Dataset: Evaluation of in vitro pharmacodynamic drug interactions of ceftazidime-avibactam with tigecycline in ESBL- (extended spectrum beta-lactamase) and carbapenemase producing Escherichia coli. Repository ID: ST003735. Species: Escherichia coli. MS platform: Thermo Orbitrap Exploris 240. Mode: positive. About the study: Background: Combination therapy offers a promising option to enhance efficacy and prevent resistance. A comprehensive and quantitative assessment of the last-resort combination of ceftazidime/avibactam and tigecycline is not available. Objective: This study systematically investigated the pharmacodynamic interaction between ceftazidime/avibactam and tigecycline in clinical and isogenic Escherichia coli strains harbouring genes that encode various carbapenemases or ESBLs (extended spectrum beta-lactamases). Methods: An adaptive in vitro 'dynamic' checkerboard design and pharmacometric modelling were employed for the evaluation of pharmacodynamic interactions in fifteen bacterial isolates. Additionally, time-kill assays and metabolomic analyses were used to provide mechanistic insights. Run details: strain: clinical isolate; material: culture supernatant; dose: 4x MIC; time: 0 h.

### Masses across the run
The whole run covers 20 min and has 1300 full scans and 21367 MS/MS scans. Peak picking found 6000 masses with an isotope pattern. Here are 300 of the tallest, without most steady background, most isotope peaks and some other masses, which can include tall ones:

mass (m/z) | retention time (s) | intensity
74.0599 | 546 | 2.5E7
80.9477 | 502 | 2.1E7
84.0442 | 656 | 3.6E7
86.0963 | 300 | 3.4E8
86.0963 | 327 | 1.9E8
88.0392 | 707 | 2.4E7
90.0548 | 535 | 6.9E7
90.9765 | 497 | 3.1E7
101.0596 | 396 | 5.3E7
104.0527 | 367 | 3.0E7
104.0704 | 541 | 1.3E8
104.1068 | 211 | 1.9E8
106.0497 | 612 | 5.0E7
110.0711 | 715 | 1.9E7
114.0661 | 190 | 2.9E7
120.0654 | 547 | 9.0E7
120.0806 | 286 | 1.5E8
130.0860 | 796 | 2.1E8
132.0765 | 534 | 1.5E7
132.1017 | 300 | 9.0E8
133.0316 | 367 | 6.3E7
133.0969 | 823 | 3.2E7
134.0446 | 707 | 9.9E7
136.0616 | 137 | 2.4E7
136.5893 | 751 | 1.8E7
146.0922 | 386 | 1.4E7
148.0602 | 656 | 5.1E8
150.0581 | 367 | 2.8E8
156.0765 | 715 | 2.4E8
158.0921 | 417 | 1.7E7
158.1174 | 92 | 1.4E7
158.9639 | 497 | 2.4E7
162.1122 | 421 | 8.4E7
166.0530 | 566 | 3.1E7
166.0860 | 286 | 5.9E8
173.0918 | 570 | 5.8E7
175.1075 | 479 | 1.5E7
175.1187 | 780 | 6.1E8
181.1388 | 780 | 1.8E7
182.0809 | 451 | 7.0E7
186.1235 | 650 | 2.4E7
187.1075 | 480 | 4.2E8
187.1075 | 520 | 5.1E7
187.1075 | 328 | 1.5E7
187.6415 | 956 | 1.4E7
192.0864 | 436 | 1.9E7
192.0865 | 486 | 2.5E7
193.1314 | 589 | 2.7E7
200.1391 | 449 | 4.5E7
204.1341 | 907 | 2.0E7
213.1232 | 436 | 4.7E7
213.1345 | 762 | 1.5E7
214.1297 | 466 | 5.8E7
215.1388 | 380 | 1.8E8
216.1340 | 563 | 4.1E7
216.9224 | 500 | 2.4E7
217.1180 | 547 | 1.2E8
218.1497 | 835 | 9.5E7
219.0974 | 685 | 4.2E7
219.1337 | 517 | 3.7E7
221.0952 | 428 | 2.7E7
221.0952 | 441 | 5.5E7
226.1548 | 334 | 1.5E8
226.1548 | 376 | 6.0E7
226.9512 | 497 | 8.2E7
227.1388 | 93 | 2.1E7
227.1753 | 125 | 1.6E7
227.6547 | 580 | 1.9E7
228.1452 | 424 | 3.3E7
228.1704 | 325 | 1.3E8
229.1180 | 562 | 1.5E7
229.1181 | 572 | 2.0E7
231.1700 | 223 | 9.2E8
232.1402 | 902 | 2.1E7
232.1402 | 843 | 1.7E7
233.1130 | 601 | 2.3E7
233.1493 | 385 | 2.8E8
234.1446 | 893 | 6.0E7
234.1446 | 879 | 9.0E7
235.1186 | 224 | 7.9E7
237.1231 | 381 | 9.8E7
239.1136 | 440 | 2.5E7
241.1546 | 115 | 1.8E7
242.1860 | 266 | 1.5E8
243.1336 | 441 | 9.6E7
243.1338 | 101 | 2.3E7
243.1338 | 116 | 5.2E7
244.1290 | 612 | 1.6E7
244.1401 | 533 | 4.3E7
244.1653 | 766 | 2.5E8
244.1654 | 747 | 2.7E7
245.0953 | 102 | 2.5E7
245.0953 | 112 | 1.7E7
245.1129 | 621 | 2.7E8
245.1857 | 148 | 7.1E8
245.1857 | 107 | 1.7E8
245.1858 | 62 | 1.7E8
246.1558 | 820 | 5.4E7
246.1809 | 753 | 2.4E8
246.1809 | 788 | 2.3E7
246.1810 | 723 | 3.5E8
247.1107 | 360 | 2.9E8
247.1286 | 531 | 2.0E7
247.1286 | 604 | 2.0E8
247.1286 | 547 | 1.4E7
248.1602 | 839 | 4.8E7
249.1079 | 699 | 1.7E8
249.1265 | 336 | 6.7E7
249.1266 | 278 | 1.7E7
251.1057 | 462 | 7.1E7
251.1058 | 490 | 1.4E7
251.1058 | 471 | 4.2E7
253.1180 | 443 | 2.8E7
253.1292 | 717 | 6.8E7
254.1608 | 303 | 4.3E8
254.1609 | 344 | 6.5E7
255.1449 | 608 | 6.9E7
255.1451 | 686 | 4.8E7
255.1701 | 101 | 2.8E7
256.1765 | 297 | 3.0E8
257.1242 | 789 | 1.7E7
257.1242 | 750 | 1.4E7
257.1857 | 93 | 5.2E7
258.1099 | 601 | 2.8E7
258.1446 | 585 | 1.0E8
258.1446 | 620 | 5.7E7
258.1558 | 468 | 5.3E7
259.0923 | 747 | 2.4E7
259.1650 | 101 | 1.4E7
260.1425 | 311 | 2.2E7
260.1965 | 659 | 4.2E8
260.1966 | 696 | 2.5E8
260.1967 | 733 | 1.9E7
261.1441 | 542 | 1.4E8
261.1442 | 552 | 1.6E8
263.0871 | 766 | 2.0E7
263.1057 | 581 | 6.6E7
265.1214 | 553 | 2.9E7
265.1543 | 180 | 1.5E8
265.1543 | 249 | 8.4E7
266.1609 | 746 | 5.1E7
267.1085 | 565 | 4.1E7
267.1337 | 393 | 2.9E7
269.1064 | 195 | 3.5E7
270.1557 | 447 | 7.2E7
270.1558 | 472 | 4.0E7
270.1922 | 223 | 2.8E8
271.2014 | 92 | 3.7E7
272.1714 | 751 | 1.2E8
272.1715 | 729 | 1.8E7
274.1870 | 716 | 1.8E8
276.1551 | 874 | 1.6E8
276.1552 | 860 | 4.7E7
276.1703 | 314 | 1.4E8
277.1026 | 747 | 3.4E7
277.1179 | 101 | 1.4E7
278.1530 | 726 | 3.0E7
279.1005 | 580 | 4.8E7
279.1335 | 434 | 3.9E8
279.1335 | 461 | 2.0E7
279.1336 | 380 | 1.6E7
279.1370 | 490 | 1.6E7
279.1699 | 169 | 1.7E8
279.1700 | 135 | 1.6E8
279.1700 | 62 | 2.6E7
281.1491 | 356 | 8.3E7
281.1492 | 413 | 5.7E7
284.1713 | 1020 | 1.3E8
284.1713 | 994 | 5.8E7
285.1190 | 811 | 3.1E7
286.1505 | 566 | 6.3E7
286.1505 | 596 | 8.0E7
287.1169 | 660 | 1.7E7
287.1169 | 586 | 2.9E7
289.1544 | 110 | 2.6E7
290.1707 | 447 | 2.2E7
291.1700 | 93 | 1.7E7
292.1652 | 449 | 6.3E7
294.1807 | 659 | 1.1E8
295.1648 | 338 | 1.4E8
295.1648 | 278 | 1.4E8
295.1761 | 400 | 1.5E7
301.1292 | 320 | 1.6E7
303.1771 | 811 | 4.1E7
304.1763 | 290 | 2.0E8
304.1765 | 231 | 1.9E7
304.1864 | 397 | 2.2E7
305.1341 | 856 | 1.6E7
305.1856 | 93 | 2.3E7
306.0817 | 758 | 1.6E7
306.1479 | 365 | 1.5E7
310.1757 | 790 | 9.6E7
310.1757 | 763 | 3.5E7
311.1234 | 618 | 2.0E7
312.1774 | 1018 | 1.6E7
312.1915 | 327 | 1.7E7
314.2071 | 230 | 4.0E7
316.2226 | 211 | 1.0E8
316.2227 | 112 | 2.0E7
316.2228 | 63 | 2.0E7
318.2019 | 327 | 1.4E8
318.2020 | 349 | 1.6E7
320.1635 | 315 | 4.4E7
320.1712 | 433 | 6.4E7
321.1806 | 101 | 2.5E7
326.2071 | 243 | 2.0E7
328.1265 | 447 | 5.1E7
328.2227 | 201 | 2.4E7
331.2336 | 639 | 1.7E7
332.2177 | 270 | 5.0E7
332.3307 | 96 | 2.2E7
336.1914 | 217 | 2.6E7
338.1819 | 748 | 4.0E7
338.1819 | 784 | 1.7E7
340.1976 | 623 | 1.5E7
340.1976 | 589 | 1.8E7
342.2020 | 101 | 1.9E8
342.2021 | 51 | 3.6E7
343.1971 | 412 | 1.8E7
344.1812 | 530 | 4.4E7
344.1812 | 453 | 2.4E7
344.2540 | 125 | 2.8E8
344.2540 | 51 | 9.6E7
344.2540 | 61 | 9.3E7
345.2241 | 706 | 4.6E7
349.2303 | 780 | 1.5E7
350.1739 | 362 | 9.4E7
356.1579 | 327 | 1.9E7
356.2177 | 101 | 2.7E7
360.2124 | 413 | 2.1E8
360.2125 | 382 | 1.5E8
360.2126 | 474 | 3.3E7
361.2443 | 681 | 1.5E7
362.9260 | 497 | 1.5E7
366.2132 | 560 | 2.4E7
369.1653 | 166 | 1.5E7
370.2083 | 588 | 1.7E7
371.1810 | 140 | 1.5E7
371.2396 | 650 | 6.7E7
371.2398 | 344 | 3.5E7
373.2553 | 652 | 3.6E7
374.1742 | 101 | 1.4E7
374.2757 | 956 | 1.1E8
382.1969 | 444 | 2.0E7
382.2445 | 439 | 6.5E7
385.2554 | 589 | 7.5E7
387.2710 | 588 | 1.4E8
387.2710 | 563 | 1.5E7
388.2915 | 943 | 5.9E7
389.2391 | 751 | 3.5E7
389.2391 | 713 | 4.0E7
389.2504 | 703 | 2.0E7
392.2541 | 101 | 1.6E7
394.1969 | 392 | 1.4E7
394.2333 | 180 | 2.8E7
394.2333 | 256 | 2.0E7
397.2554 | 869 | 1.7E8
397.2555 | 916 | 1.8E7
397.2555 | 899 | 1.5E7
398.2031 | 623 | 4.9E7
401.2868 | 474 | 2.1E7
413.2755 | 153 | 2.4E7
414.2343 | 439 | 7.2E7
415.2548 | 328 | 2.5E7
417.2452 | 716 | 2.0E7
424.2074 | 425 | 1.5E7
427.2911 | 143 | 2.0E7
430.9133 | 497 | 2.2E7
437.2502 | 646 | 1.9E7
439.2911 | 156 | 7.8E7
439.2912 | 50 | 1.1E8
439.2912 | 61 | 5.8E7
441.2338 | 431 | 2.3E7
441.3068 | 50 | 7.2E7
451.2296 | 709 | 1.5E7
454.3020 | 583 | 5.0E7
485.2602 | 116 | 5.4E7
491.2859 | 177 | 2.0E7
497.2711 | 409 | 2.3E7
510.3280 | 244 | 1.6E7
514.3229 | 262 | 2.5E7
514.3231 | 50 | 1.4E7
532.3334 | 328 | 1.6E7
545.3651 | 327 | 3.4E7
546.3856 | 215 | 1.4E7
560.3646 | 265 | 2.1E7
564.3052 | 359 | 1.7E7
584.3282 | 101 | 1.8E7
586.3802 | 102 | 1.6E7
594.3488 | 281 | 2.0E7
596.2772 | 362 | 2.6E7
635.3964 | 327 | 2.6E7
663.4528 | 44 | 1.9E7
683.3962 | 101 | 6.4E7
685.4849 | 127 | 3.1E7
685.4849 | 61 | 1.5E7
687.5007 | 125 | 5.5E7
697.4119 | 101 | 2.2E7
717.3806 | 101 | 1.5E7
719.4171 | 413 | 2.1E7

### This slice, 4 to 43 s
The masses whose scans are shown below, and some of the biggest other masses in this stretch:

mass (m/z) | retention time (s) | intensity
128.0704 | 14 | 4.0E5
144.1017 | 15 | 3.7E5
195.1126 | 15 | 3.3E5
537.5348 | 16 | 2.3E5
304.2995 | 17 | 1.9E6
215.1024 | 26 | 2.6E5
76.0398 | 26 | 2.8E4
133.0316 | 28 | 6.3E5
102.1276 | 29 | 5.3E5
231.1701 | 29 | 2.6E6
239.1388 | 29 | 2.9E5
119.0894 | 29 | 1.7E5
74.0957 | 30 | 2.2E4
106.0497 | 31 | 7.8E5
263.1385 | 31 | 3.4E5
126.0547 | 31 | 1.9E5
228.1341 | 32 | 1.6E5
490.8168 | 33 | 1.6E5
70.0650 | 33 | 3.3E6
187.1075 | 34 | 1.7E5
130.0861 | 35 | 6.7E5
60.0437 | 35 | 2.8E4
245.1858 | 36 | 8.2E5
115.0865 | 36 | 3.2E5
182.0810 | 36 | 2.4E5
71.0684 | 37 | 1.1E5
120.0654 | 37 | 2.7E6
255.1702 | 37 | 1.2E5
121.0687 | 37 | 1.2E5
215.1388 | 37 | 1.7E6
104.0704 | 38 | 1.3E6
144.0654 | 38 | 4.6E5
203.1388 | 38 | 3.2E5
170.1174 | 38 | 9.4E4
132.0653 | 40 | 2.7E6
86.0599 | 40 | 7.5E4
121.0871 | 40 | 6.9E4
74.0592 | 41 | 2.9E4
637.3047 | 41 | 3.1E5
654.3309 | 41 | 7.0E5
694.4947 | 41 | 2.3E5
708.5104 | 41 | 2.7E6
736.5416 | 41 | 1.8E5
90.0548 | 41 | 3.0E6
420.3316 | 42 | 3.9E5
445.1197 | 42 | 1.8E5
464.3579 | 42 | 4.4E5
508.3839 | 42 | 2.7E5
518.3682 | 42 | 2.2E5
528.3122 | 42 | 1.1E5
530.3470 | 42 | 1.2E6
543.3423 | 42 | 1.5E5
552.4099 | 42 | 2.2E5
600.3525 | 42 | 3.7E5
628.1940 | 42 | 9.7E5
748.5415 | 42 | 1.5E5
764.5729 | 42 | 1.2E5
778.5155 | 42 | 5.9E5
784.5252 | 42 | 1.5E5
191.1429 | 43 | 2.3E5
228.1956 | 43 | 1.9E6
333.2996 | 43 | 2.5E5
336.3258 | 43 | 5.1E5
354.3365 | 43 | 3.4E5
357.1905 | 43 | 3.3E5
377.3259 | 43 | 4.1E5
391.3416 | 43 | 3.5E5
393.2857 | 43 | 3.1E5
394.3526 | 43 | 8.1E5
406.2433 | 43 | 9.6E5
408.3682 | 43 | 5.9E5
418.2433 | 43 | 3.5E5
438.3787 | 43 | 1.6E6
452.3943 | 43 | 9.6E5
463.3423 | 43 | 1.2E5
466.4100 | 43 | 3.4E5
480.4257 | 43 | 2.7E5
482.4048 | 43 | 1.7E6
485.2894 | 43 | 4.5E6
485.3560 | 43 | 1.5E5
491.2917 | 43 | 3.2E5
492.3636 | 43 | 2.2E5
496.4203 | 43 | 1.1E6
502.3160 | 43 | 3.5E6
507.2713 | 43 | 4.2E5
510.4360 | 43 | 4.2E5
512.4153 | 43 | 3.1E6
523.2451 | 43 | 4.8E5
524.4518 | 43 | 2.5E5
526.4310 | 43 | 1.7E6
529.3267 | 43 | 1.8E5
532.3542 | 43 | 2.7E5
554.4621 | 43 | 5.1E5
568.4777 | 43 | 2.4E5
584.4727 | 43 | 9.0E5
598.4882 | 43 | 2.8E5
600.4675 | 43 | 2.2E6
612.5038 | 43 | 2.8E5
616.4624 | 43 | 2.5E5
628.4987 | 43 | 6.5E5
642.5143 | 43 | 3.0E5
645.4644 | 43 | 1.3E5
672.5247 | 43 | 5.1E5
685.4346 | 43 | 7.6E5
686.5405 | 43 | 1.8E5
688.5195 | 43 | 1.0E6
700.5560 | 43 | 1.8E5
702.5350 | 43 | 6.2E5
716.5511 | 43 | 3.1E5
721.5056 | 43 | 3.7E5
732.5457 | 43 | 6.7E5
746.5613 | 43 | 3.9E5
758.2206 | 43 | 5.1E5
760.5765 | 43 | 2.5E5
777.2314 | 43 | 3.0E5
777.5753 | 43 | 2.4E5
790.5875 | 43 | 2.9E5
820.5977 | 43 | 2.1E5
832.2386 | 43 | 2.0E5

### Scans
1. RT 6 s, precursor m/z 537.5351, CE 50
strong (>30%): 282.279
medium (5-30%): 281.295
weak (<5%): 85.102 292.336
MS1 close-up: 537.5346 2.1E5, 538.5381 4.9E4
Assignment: The ion is C34H69N2O2+. Confidence 0.98.
Assigned peaks: 282.279 C18H36NO+; 281.295 C18H37N2+; 85.102 C6H13+
Possible structures for C34H68N2O2 [M+H]+ (probability): N-[2-(hexadecanoylamino)ethyl]hexadecanamide, CCCCCCCCCCCCCCCC(=O)NCCNC(=O)CCCCCCCCCCCCCCC 0.28; 2-hexyl-N-[2-(2-hexyldecanoylamino)ethyl]decanamide, CCCCCCCCC(CCCCCC)C(=O)NCCNC(=O)C(CCCCCC)CCCCCCCC 0.04; other 0.68

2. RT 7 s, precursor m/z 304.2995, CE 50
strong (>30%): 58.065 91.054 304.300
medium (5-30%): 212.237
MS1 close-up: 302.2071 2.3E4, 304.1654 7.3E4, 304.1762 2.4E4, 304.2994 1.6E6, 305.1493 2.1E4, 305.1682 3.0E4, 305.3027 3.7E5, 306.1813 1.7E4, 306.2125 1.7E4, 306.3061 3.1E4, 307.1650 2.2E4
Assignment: [M]+ of C21H38N: Benzododecinium, CCCCCCCCCCCC[N+](C)(C)Cc1ccccc1, or an isomer much like it. Confidence 0.97. Likely class: Benzene and substituted derivatives.
Assigned peaks: 304.300 precursor; 212.237 C14H30N+ loss of C7H8; 91.054 C7H7+; 58.065 C3H8N+

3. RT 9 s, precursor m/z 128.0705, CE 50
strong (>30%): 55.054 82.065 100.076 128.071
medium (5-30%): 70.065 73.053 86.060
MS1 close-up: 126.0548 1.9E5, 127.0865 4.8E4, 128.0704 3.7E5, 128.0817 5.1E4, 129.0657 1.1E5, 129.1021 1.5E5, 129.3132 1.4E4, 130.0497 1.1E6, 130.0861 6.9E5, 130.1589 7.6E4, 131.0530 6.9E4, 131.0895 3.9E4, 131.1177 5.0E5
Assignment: The ion is C6H10NO2+. Confidence 1.00.
Assigned peaks: 128.071 precursor; 100.076 C5H10NO+ loss of CO; 86.060 C4H8NO+ loss of C2H2O; 82.065 C5H8N+ loss of CH2O2; 70.065 C4H8N+ loss of C2H2O2; 55.054 C4H7+ loss of C2H3NO2

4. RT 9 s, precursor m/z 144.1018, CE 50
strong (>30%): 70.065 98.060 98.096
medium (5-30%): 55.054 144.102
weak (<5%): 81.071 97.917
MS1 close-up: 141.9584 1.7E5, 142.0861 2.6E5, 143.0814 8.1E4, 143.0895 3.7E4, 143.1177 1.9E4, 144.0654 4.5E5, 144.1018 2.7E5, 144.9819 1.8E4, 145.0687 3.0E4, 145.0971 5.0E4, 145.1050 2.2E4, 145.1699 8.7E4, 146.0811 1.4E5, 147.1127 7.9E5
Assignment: The ion is C7H14NO2+. Confidence 1.00.
Assigned peaks: 144.102 precursor; 98.096 C6H12N+ loss of CH2O2; 98.060 C5H8NO+ loss of C2H6O; 81.071 C6H9+ loss of CH5NO2; 70.065 C4H8N+ loss of C3H6O2; 55.054 C4H7+ loss of C3H7NO2

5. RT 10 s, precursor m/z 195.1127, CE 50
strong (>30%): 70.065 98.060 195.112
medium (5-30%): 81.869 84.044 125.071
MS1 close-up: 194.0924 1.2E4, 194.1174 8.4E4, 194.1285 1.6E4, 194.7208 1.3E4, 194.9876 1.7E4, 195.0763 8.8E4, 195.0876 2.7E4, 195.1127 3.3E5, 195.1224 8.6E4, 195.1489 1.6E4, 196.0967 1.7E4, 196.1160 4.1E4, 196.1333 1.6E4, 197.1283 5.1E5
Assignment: The ion is C10H15N2O2+. Confidence 0.99.
Assigned peaks: 195.112 precursor; 125.071 C6H9N2O+ loss of C4H6O; 98.060 C5H8NO+ loss of C5H7NO; 84.044 C4H6NO+; 70.065 C4H8N+

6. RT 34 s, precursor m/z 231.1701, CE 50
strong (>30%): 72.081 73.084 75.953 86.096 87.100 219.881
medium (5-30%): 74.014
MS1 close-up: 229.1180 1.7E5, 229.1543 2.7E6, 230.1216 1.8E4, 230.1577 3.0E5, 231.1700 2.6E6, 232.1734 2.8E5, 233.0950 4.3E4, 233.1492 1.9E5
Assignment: Likely formula C11H22N2O3 ([M+H]+, ion C11H23N2O3+). Much of the strong signal is not assigned to this ion.

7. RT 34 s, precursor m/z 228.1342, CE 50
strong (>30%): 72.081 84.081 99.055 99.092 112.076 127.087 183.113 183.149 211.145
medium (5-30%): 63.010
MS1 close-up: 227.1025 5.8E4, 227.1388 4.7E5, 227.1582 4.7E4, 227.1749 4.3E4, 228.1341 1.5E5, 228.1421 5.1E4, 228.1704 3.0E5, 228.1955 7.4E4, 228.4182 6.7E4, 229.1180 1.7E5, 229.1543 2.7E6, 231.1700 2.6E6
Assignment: The ion is C10H18N3O3+. Another ion of the same compound would help confirm this. Confidence 0.97. The spectrum may be mixed.
Assigned peaks: 183.113 C9H15N2O2+ loss of CH3NO; 127.087 C6H11N2O+; 112.076 C6H10NO+; 99.092 C5H11N2+; 99.055 C4H7N2O+; 84.081 C5H10N+; 72.081 C4H10N+; 63.010 C4HN+•

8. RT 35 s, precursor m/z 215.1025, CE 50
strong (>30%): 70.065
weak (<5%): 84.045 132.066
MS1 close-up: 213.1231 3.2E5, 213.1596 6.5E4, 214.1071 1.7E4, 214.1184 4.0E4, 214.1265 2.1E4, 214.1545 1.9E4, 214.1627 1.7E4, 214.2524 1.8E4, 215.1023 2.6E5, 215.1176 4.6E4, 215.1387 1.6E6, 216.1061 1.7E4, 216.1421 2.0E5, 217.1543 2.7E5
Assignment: Likely formula C9H14N2O4 ([M+H]+, ion C9H15N2O4+). Confidence 0.88. Likely class: Carboxylic acids and derivatives. The spectrum may be mixed.
Assigned peaks: 70.065 C4H8N+

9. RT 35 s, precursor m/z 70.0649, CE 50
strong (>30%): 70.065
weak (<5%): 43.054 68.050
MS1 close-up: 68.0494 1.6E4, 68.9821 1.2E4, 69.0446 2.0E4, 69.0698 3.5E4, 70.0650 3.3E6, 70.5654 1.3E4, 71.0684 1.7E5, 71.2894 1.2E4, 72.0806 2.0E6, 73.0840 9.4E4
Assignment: The ion is C4H8N+. Confidence 0.99.
Assigned peaks: 70.065 precursor; 43.054 C3H7+ loss of HCN

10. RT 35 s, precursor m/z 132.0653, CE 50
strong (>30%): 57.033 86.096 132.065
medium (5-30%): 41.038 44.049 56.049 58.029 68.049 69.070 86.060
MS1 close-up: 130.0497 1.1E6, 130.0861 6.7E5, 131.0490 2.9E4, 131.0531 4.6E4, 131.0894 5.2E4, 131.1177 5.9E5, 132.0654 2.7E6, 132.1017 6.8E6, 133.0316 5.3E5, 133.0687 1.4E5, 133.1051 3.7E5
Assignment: The ion is C5H10NO3+. The spectrum may be mixed.

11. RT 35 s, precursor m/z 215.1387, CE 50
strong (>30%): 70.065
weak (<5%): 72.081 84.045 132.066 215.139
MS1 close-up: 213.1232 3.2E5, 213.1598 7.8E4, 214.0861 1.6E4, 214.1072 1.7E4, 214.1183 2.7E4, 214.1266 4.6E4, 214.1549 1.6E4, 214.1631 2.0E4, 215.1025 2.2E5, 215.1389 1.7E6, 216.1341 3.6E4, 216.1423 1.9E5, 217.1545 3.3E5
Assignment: [M+H]+ of C10H18N2O3; probably H-Pro-Val-OH, CC(C)C(NC(=O)C1CCCN1)C(=O)O or a near isomer. Confidence 0.78.
Assigned peaks: 215.139 precursor; 132.066 C5H10NO3+ loss of C5H9N; 70.065 C4H8N+

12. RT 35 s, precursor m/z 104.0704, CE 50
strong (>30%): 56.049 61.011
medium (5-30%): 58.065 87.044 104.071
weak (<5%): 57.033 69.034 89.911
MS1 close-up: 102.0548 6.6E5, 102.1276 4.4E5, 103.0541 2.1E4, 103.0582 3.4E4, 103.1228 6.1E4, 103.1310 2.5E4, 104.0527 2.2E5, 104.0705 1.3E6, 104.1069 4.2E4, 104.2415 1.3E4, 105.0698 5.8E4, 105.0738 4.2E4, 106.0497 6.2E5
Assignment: Likely formula C4H9NO2 ([M+H]+, ion C4H10NO2+). Confidence 0.86.
Assigned peaks: 104.071 precursor; 87.044 C4H7O2+ loss of NH3; 69.034 C4H5O+ loss of H2O + NH3; 58.065 C3H8N+ loss of CH2O2; 57.033 C3H5O+ loss of CH5NO; 56.049 C3H6N+ loss of CH4O2
Possible structures for C4H9NO2 [M+H]+ (probability): (3-aminooxetan-3-yl)methanol, NC1(CO)COC1 0.11; other 0.89

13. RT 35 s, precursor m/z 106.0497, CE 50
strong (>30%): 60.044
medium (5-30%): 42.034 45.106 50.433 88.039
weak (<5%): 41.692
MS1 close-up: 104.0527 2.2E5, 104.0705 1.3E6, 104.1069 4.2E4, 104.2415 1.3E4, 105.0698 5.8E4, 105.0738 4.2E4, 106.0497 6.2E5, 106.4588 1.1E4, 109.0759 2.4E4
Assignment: Tentatively SERINE, NC(CO)C(=O)O or a related isomer (C3H7NO3, [M+H]+). Confidence 0.53.
Assigned peaks: 88.039 C3H6NO2+ loss of H2O; 60.044 C2H6NO+ loss of CH2O2; 42.034 C2H4N+ loss of CH2O2 + H2O
Possible structures for C3H7NO3 [M+H]+ (probability): SERINE, NC(CO)C(=O)O 0.42; other 0.58

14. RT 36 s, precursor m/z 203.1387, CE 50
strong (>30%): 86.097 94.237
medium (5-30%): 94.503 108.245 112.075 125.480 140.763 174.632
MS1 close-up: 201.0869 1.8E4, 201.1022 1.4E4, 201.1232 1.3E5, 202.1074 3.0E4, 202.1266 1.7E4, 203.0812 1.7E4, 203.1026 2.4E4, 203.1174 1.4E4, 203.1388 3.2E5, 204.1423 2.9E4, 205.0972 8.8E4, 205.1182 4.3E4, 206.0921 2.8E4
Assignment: The ion is C9H19N2O3+. A better scan would help confirm this. Much of the strong signal is not assigned to this ion.

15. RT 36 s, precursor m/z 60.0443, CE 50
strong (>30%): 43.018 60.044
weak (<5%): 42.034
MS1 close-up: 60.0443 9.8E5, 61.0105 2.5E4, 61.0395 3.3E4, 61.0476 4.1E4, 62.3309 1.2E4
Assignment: The ion is C2H6NO+. Possibly formed in the source. Confidence 1.00.
Assigned peaks: 60.044 precursor; 43.018 C2H3O+ loss of NH3; 42.034 C2H4N+ loss of H2O

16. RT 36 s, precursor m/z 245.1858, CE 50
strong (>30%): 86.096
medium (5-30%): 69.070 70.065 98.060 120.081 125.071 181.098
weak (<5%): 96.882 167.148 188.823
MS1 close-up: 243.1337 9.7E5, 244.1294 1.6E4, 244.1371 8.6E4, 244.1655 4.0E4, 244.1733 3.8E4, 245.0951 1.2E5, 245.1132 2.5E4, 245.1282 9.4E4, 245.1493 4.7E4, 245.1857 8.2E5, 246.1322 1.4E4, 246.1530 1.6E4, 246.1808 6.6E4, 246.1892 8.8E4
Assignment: Tentatively H-Leu-Ile-OH, CCC(C)C(NC(=O)C(N)CC(C)C)C(=O)O or a related isomer (C12H24N2O3, [M+H]+). Confidence 0.56.
Assigned peaks: 125.071 C6H9N2O+; 120.081 C8H10N+; 98.060 C5H8NO+; 86.096 C5H12N+; 70.065 C4H8N+; 69.070 C5H9+

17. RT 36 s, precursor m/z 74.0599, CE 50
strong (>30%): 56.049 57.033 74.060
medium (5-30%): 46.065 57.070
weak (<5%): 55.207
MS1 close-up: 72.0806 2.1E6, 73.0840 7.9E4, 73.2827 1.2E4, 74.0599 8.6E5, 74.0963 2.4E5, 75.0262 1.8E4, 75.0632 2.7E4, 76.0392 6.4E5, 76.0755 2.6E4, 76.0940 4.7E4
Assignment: Likely formula C3H7NO ([M+H]+, ion C3H8NO+). Confidence 0.89.
Assigned peaks: 74.060 precursor; 57.033 C3H5O+ loss of NH3; 56.049 C3H6N+ loss of H2O; 46.065 C2H8N+ loss of CO
Possible structures for C3H7NO [M+H]+ (probability): Aminoacetone, CC(=O)CN 0.39; Propanamide, CCC(N)=O 0.09; 2-aminoprop-2-en-1-ol, C=C(N)CO 0.03; other 0.49

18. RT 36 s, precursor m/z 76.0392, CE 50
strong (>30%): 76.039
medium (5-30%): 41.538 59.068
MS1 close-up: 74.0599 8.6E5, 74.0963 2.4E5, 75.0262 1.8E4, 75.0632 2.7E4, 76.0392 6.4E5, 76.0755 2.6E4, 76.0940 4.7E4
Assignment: Ion formula probably C2H6NO2+. A better scan would help confirm this.

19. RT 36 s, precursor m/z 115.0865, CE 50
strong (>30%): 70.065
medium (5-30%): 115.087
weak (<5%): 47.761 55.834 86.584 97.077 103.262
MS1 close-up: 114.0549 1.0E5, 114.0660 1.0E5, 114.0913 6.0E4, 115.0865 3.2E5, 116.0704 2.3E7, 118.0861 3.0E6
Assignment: The ion is C5H11N2O+. Confidence 1.00.
Assigned peaks: 115.087 precursor; 70.065 C4H8N+ loss of CH3NO
Possible structures (probability): 3-aminopiperidin-2-one, NC1CCCNC1=O as [M+H]+ 0.18; Ornithine, NCCCC(N)C(=O)O as [M+H-H2O]+ 0.18; prolinamide, NC(=O)C1CCCN1 as [M+H]+ 0.07; other 0.57

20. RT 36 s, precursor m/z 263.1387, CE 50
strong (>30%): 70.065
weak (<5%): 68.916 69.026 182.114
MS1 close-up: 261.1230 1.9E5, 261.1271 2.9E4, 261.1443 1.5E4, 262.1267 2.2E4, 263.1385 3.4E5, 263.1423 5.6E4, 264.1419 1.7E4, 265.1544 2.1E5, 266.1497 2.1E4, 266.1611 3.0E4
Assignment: Ion formula probably C14H19N2O3+. Confidence 0.51.
Assigned peaks: 70.065 C4H8N+
Possible structures for C14H18N2O3 [M+H]+ (probability): Prolylyphenylalanine, O=C(O)C(Cc1ccccc1)NC(=O)C1CCCN1 0.29; other 0.71

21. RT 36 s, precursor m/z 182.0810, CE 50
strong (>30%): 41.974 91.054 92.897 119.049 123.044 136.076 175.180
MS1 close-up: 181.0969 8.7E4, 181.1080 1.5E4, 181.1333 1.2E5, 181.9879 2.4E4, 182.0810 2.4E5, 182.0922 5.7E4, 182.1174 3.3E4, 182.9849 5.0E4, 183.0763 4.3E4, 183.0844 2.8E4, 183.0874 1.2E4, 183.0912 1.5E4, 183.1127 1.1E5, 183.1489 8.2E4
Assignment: Likely Tyrosine, NC(Cc1ccc(O)cc1)C(=O)O (C9H11NO3, [M+H]+). Confidence 0.88. Likely class: Carboxylic acids and derivatives.
Assigned peaks: 136.076 C8H10NO+ tyrosine immonium; 123.044 C7H7O2+ loss of C2H5NO; 119.049 C8H7O+ loss of CH5NO2; 91.054 C7H7+ benzyl/tropylium
Possible structures for C9H11NO3 [M+H]+ (probability): Tyrosine, NC(Cc1ccc(O)cc1)C(=O)O 0.88; other 0.12

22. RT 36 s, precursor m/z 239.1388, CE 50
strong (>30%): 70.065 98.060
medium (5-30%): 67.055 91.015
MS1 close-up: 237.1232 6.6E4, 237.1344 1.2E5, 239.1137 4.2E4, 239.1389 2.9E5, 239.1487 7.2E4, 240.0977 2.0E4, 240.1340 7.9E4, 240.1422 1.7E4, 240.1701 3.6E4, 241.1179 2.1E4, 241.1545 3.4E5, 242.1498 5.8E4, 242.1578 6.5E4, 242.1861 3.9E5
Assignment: Likely formula C12H18N2O3 ([M+H]+, ion C12H19N2O3+). Confidence 0.72.
Assigned peaks: 98.060 C5H8NO+; 70.065 C4H8N+; 67.055 C5H7+

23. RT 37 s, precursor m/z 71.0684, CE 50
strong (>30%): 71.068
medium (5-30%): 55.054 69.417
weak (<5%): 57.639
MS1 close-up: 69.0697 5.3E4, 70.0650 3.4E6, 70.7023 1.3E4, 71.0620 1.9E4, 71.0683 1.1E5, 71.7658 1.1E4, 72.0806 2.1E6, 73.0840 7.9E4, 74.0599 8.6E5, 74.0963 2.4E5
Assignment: The ion is C4H8N+. What was isolated is the M+1 isotope of that ion.

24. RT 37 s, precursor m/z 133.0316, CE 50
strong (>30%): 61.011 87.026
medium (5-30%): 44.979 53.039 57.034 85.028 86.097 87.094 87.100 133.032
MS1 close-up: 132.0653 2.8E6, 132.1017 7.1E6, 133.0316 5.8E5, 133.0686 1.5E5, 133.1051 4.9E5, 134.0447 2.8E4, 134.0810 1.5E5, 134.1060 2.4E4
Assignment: Likely formula C5H8O2S ([M+H]+, ion C5H9O2S+). Confidence 0.72. The spectrum may be mixed.
Assigned peaks: 133.032 precursor; 87.026 C4H7S+ loss of CH2O2; 85.028 C4H5O2+ loss of CH4S; 61.011 C2H5S+ loss of C3H4O2; 57.034 C3H5O+ loss of C2H4OS; 53.039 C4H5+ loss of CH4O2S; 44.979 CHS+ loss of C4H8O2
Possible structures for C5H8O2S [M+H]+ (probability): 3-methylsulfanyloxolan-2-one, CSC1CCOC1=O 0.19; other 0.81

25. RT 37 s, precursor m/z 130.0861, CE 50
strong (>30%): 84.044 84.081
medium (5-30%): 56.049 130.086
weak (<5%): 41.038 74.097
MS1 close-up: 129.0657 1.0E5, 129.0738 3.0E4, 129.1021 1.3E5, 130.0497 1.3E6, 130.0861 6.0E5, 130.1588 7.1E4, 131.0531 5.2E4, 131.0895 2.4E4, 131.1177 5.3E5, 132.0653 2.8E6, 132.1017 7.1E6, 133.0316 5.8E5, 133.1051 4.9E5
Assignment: Tentatively Pipecolic acid, O=C(O)C1CCCCN1 (C6H11NO2, [M+H]+). Confidence 0.70. The spectrum may be mixed.
Assigned peaks: 130.086 precursor; 84.081 C5H10N+ loss of CH2O2; 84.044 C4H6NO+ loss of C2H6O; 56.049 C3H6N+ loss of C3H6O2
Possible structures for C6H11NO2 [M+H]+ (probability): Pipecolic acid, O=C(O)C1CCCCN1 0.70; other 0.30

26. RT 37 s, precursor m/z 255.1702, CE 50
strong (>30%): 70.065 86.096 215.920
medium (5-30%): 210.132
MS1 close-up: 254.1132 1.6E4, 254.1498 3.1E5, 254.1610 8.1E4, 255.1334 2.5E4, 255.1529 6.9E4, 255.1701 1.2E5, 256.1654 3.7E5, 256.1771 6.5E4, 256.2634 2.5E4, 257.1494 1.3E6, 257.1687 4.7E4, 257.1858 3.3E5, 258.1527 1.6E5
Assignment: The ion is C13H23N2O3+. A better scan would help confirm this. Confidence 0.91.
Assigned peaks: 86.096 C5H12N+; 70.065 C4H8N+

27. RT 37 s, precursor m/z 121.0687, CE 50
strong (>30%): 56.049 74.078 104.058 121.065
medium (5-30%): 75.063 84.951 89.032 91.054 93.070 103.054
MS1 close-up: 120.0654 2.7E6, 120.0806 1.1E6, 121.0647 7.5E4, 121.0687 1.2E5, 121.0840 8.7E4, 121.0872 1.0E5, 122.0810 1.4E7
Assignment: The ion is C4H10NO3+. What was isolated is the M+1 isotope of that ion. The spectrum may be mixed.

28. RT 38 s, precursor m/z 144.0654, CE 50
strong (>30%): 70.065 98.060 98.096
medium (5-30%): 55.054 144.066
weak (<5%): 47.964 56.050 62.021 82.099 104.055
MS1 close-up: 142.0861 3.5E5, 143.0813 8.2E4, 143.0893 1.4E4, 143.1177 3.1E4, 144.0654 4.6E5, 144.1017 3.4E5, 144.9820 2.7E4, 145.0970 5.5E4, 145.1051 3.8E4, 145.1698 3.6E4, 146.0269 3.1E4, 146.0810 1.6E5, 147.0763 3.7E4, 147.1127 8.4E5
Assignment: Likely formula C6H9NO3 ([M+H]+, ion C6H10NO3+).

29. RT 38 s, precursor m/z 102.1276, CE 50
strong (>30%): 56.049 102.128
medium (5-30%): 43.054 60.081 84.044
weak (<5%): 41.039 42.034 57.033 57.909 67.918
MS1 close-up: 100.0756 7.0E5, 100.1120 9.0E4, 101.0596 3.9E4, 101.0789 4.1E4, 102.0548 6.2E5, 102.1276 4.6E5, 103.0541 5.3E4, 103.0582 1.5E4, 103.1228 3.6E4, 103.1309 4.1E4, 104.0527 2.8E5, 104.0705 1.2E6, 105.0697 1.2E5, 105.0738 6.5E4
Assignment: Likely formula C6H15N ([M+H]+, ion C6H16N+). The spectrum may be mixed.

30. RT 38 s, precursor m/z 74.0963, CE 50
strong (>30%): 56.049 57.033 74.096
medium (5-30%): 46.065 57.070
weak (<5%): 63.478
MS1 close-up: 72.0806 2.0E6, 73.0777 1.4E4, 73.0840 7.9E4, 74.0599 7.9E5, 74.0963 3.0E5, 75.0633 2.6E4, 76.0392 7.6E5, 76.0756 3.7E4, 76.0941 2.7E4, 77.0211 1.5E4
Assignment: Likely formula C4H11N ([M+H]+, ion C4H12N+). The spectrum may be mixed.

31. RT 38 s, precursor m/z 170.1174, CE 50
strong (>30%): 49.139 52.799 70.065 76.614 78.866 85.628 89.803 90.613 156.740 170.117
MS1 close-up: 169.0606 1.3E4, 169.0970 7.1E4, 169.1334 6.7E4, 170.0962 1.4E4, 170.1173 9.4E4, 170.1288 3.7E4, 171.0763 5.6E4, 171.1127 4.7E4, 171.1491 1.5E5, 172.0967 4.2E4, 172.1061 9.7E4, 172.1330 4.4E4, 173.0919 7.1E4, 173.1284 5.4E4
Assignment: The ion is C9H16NO2+. Much of the strong signal is not assigned to this ion.

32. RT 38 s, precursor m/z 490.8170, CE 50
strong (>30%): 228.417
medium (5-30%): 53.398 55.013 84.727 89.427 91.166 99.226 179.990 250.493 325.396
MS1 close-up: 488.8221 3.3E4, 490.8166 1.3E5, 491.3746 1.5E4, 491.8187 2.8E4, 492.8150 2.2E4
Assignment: Likely inorganic or metal-containing ion. A better scan would help confirm this. Confidence 0.78.

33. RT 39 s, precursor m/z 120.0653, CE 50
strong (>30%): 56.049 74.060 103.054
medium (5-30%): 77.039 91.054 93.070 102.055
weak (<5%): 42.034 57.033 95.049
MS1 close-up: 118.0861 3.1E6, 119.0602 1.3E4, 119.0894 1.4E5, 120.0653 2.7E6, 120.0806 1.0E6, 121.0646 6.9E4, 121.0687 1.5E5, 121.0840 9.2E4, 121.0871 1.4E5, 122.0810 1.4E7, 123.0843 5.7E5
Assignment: The ion is C4H10NO3+. Confidence 1.00. Likely class: Carboxylic acids and derivatives.
Assigned peaks: 102.055 C4H8NO2+ loss of H2O; 74.060 C3H8NO+ loss of CH2O2; 57.033 C3H5O+ loss of CH5NO2; 56.049 C3H6N+ loss of CH2O2 + H2O

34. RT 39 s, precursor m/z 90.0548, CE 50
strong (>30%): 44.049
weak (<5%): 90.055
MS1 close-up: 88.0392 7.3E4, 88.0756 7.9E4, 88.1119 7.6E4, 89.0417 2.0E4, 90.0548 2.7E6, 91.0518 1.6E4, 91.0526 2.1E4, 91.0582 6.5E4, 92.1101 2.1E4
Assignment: Likely formula C3H7NO2 ([M+H]+, ion C3H8NO2+). A better scan would help confirm this. Confidence 0.78.
Assigned peaks: 90.055 precursor; 44.049 C2H6N+ loss of CH2O2
Possible structures for C3H7NO2 [M+H]+ (probability): Sarcosine, CNCC(=O)O 0.33; other 0.67

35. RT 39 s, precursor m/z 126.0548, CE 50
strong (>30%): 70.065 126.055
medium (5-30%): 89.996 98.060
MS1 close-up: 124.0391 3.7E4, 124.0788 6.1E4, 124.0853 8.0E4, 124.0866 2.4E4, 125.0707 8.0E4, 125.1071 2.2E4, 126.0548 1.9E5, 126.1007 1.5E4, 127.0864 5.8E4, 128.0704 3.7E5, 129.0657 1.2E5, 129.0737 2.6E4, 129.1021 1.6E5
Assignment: Likely formula C6H7NO2 ([M+H]+, ion C6H8NO2+). Confidence 0.74.
Assigned peaks: 126.055 precursor; 98.060 C5H8NO+ loss of CO; 70.065 C4H8N+ loss of C2O2

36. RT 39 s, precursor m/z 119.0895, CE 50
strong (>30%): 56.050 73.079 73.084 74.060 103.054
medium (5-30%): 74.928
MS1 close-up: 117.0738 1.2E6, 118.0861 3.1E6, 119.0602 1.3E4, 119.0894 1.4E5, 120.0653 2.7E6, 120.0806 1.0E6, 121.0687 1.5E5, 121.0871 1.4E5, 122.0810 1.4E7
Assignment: The ion is C5H12NO2+. What was isolated is the M+1 isotope of that ion.

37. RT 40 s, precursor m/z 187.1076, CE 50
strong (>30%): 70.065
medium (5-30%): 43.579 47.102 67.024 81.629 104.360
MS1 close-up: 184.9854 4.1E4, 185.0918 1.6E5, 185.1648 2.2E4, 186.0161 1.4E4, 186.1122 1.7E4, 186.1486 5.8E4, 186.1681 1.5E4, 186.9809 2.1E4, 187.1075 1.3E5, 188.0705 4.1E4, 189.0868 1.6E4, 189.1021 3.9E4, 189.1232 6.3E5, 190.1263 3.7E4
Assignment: Likely formula C8H14N2O3 ([M+H]+, ion C8H15N2O3+). A better scan would help confirm this. Confidence 0.78.
Assigned peaks: 70.065 C4H8N+
Possible structures for C8H14N2O3 [M+H]+ (probability): Alanyl-proline, CC(N)C(=O)N1CCCC1C(=O)O 0.30; Methyl prolylglycinate, COC(=O)CNC(=O)C1CCCN1 0.04; other 0.66

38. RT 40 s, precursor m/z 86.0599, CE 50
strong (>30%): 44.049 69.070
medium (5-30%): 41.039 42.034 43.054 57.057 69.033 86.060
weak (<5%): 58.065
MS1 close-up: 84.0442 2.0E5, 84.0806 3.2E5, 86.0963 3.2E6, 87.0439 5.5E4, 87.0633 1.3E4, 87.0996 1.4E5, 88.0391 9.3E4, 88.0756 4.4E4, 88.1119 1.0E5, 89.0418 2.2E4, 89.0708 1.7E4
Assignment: Precursor loses C2H2O to 44.049. Low-mass fragments fit 69.033 C4H5O+, 44.049 C2H6N+, 43.054 C3H7+, 42.034 C2H4N+, 41.039 C3H5+. The spectrum may be mixed.

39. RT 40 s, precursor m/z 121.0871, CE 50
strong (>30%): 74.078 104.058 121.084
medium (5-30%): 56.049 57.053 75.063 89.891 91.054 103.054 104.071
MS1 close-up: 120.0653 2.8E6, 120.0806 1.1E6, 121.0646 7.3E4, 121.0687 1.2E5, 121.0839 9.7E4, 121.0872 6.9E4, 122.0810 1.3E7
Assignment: Low-mass fragments fit 91.054 C7H7+, 56.049 C3H6N+. Possible markers: 91.054 (benzyl or tropylium). The spectrum may be mixed.

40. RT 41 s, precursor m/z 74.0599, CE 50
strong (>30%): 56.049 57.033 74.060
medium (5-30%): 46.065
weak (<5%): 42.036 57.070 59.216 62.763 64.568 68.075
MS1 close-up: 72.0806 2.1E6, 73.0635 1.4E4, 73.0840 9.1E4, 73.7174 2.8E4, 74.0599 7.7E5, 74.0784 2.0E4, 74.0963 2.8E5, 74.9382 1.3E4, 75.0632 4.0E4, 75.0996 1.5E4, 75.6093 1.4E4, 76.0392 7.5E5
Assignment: Likely formula C3H7NO ([M+H]+, ion C3H8NO+). Confidence 0.89.
Assigned peaks: 74.060 precursor; 57.033 C3H5O+ loss of NH3; 56.049 C3H6N+ loss of H2O; 46.065 C2H8N+ loss of CO
Possible structures for C3H7NO [M+H]+ (probability): Aminoacetone, CC(=O)CN 0.39; Propanamide, CCC(N)=O 0.09; 2-aminoprop-2-en-1-ol, C=C(N)CO 0.03; other 0.49

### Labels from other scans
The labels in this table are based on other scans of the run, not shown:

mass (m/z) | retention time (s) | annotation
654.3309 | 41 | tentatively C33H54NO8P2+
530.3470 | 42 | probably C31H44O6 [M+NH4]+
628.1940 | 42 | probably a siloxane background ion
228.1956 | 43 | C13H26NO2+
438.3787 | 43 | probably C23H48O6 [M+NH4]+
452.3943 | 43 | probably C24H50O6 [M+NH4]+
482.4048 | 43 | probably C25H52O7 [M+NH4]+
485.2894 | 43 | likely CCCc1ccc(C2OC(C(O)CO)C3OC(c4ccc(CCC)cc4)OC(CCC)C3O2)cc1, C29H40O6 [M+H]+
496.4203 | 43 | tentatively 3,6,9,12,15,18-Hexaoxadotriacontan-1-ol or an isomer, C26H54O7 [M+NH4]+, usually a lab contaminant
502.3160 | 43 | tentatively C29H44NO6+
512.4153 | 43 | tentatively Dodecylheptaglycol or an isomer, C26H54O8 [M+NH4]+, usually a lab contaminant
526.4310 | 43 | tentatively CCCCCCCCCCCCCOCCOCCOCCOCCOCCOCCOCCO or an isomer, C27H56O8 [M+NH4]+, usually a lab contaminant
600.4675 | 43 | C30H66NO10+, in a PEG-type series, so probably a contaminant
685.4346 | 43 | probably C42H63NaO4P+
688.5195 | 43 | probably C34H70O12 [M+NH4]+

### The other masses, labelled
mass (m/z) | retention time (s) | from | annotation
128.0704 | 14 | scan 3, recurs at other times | C6H10NO2+ (perhaps background, or a peak's tail)
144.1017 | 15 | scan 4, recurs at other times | C7H14NO2+ (perhaps background, or a peak's tail)
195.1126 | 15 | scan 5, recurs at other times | C10H15N2O2+ (perhaps background, or a peak's tail)
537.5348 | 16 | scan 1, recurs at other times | C34H69N2O2+ (perhaps background, or a peak's tail)
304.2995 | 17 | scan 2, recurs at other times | Benzododecinium or an isomer, C21H38N [M]+, usually a lab contaminant (perhaps background, or a peak's tail)
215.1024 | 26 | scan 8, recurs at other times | probably C9H14N2O4 [M+H]+ (the spectrum may be mixed) (perhaps background, or a peak's tail)
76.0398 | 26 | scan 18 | tentatively C2H6NO2+
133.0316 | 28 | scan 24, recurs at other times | probably C5H8O2S [M+H]+ (the spectrum may be mixed) (perhaps background, or a peak's tail)
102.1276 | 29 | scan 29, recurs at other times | probably C6H15N [M+H]+ (the spectrum may be mixed) (perhaps background, or a peak's tail)
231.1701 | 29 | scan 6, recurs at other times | probably C11H22N2O3 [M+H]+ (the spectrum may be mixed) (perhaps background, or a peak's tail)
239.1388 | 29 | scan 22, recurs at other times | probably C12H18N2O3 [M+H]+ (perhaps background, or a peak's tail)
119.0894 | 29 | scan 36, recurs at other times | perhaps an isotope peak of C5H12NO2+ (perhaps background, or a peak's tail)
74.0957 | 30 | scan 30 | probably C4H11N [M+H]+ (the spectrum may be mixed)
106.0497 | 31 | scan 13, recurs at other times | tentatively SERINE or an isomer, C3H7NO3 [M+H]+ (perhaps background, or a peak's tail)
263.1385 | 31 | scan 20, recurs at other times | tentatively C14H19N2O3+ (perhaps background, or a peak's tail)
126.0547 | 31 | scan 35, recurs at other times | probably C6H7NO2 [M+H]+ (perhaps background, or a peak's tail)
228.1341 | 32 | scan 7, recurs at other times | probably C10H18N3O3+ (the spectrum may be mixed) (perhaps background, or a peak's tail)
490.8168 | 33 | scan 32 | probably an inorganic or metal-containing ion
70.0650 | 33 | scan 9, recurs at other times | C4H8N+ (perhaps background, or a peak's tail)
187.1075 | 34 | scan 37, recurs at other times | probably C8H14N2O3 [M+H]+ (perhaps background, or a peak's tail)
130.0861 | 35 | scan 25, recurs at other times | tentatively Pipecolic acid, C6H11NO2 [M+H]+ (the spectrum may be mixed) (perhaps background, or a peak's tail)
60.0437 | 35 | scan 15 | C2H6NO+
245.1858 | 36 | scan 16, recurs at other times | tentatively H-Leu-Ile-OH or an isomer, C12H24N2O3 [M+H]+ (perhaps background, or a peak's tail)
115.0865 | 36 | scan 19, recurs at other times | C5H11N2O+ (perhaps background, or a peak's tail)
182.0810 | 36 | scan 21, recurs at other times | likely Tyrosine, C9H11NO3 [M+H]+ (perhaps background, or a peak's tail)
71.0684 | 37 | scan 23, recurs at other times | perhaps an isotope peak of C4H8N+ (perhaps background, or a peak's tail)
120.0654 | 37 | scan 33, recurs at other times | C4H10NO3+ (perhaps background, or a peak's tail)
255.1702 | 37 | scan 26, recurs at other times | probably C13H23N2O3+ (perhaps background, or a peak's tail)
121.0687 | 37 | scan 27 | perhaps an isotope peak of C4H10NO3+
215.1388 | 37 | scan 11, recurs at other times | likely H-Pro-Val-OH or an isomer, C10H18N2O3 [M+H]+ (perhaps background, or a peak's tail)
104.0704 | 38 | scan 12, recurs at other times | probably C4H9NO2 [M+H]+ (perhaps background, or a peak's tail)
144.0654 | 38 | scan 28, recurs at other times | probably C6H9NO3 [M+H]+ (perhaps background, or a peak's tail)
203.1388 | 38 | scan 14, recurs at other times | probably C9H19N2O3+ (the spectrum may be mixed) (perhaps background, or a peak's tail)
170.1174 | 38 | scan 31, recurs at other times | probably C9H16NO2+ (the spectrum may be mixed) (perhaps background, or a peak's tail)
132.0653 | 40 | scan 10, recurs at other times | probably C5H10NO3+ (the spectrum may be mixed) (perhaps background, or a peak's tail)
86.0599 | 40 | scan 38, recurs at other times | unassigned (perhaps background, or a peak's tail)
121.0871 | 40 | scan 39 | unassigned
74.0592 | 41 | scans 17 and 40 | probably C3H7NO [M+H]+
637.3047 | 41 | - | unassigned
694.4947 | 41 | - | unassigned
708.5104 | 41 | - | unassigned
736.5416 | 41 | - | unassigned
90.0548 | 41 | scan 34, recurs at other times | probably C3H7NO2 [M+H]+ (perhaps background, or a peak's tail)
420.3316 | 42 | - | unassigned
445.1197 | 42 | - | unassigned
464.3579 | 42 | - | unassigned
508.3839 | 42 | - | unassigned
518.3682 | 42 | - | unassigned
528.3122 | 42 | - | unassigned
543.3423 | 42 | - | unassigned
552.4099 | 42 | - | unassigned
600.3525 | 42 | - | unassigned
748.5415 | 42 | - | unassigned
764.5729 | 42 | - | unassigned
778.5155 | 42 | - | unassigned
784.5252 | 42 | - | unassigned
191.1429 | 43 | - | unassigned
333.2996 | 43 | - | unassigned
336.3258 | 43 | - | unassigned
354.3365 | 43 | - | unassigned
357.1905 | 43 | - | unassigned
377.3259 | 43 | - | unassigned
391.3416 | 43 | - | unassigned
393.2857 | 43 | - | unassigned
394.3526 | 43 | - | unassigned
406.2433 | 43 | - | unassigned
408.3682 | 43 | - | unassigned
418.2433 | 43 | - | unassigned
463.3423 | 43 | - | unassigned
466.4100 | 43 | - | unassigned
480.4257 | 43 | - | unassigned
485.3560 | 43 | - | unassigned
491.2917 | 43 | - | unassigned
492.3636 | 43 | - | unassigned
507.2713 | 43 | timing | probably [M+Na]+ of the molecule that gives 485.2894 (C29H40O6)
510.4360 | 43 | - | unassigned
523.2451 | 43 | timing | probably [M+K]+ of the molecule that gives 485.2894 (C29H40O6)
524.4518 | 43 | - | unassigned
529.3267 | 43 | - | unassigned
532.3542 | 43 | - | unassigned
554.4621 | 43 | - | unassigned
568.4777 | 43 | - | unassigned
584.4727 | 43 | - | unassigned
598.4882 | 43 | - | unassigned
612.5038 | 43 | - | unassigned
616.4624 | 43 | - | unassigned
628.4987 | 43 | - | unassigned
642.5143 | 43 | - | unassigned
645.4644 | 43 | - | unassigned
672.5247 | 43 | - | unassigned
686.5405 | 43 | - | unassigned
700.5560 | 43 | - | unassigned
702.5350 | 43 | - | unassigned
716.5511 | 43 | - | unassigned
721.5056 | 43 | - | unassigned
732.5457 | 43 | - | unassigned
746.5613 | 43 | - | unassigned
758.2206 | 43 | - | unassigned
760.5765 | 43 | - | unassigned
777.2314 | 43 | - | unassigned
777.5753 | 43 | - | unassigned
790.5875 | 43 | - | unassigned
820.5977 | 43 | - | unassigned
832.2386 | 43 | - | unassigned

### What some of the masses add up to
- At 43 s, 3 masses probably come from one molecule, likely CCCc1ccc(C2OC(C(O)CO)C3OC(c4ccc(CCC)cc4)OC(CCC)C3O2)cc1 (C29H40O6): 485.2894 [M+H]+, 507.2713 [M+Na]+ and 523.2451 [M+K]+.